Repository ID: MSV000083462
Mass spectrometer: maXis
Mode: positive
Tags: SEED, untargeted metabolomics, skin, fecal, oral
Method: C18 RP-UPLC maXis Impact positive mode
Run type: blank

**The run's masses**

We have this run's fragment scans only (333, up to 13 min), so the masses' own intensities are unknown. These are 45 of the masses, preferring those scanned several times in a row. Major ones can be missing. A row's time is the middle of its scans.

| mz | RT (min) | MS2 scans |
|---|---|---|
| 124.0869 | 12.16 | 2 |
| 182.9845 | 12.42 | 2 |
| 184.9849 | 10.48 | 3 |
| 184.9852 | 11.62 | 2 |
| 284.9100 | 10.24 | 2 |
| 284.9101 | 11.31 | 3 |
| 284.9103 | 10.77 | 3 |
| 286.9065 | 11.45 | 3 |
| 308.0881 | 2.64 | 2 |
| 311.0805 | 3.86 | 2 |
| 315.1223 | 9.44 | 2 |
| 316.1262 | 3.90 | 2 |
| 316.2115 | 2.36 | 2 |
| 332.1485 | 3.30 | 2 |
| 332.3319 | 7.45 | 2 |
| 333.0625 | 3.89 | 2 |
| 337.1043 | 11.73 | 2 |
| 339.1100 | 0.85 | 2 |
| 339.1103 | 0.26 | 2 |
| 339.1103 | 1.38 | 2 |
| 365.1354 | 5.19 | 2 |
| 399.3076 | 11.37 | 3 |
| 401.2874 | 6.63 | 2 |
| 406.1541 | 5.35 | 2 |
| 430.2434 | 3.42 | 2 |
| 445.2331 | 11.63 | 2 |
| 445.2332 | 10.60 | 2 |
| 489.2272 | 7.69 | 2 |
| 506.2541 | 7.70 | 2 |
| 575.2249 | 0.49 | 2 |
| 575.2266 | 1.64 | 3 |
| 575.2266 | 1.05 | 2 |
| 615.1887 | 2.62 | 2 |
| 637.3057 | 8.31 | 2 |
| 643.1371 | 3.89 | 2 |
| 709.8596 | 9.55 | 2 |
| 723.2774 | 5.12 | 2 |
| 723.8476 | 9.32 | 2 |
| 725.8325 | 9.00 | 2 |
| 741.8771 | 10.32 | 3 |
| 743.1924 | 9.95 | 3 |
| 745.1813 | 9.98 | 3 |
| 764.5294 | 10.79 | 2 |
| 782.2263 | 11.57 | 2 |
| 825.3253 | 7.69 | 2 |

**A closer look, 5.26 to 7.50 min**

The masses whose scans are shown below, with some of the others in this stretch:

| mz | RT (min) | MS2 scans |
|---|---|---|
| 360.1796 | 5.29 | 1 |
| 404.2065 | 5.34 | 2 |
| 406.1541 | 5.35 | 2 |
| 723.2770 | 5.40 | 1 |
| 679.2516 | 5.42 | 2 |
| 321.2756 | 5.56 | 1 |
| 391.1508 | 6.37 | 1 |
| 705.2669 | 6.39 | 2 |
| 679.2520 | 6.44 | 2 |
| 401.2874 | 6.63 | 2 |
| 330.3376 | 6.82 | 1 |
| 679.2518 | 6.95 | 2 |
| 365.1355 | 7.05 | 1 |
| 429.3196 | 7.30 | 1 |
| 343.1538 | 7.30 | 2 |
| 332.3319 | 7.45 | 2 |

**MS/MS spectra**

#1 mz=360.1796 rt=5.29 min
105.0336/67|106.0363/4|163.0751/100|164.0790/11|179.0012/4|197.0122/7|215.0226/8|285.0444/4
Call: Tentatively Di(propylene glycol) dibenzoate, CC(COCC(C)OC(=O)c1ccccc1)OC(=O)c1ccccc1 (C20H22O5, [M+NH4]+). (p = 0.62).
Annotated peaks:
  163.0751 = C10H11O2+
  105.0336 = C7H5O+
Ranked candidates for C20H22O5 [M+NH4]+:
  0.62 Di(propylene glycol) dibenzoate, CC(COCC(C)OC(=O)c1ccccc1)OC(=O)c1ccccc1
  0.14 2-(2-benzoyloxypropoxy)propyl benzoate, CC(COC(=O)c1ccccc1)OCC(C)OC(=O)c1ccccc1
  0.06 2-(1-benzoyloxypropan-2-yloxy)propyl benzoate, CC(COC(=O)c1ccccc1)OC(C)COC(=O)c1ccccc1
  0.04 3-(3-benzoyloxypropoxy)propyl benzoate, O=C(OCCCOCCCOC(=O)c1ccccc1)c1ccccc1
  0.14 something else

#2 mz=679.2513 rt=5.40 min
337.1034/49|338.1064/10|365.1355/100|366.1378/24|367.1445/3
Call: Tentative formulas, best first: C40H39O10+ 0.14. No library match.

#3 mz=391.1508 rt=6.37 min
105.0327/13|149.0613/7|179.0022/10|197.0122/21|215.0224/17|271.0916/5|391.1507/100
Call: Tentative formulas, best first: C15H29NaO8P+ 0.09. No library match.

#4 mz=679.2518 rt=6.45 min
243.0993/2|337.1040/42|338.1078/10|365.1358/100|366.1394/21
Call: C38H40NaO10+; most likely C19H20O5 as [2M+Na]+. No structure assigned. This ion alone may not settle the call. (p = 0.72)

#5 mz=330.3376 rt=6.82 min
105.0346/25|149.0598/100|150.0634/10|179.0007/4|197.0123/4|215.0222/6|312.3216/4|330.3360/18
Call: Composition C20H44NO2+; not identified further.

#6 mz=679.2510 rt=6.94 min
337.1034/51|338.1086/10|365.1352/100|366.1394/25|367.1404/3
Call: Tentative formulas, best first: C29H43O18+ 0.10. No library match.

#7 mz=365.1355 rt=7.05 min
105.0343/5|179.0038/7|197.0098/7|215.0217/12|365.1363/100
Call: Ion formula probably C20H22NaO5+. A better scan would help confirm this.

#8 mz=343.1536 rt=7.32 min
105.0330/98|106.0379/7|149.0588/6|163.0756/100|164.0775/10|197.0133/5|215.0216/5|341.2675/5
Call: Tentatively Di(propylene glycol) dibenzoate, CC(COCC(C)OC(=O)c1ccccc1)OC(=O)c1ccccc1 (C20H22O5, [M+H]+). (p = 0.60).
Annotated peaks:
  163.0756 = C10H11O2+
  149.0588 = C9H9O2+
  105.0330 = C7H5O+
Ranked candidates for C20H22O5 [M+H]+:
  0.60 Di(propylene glycol) dibenzoate, CC(COCC(C)OC(=O)c1ccccc1)OC(=O)c1ccccc1
  0.11 2-(2-benzoyloxypropoxy)propyl benzoate, CC(COC(=O)c1ccccc1)OCC(C)OC(=O)c1ccccc1
  0.10 3-(3-benzoyloxypropoxy)propyl benzoate, O=C(OCCCOCCCOC(=O)c1ccccc1)c1ccccc1
  0.09 2-(1-benzoyloxypropan-2-yloxy)propyl benzoate, CC(COC(=O)c1ccccc1)OC(C)COC(=O)c1ccccc1
  0.10 something else

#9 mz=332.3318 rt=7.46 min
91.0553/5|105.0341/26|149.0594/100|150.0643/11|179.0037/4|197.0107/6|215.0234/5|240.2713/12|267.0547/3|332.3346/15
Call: Ion formula probably C23H42N+. Much of the strong signal is not assigned to this ion.

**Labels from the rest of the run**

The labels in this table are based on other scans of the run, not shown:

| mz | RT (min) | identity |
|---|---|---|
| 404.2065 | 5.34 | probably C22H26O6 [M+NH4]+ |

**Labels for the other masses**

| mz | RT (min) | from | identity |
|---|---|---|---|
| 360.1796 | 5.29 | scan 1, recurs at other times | tentatively Di(propylene glycol) dibenzoate, C20H22O5 [M+NH4]+, usually a lab contaminant (perhaps background, or a peak's tail) |
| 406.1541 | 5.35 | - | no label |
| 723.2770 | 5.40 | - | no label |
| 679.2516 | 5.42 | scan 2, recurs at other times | no label (perhaps background, or a peak's tail) |
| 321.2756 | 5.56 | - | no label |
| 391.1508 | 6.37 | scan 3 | no label |
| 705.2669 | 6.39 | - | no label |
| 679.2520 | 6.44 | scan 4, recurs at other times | probably C19H20O5 [2M+Na]+ (perhaps background, or a peak's tail) |
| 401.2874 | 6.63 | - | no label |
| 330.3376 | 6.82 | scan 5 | probably C20H44NO2+ |
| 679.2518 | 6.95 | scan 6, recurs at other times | no label (perhaps background, or a peak's tail) |
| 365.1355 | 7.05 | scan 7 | tentatively C20H22NaO5+ |
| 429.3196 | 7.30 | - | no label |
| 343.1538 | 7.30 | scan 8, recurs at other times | tentatively Di(propylene glycol) dibenzoate, C20H22O5 [M+H]+, usually a lab contaminant (perhaps background, or a peak's tail) |
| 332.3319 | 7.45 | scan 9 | tentatively C23H42N+ (the spectrum may be mixed) |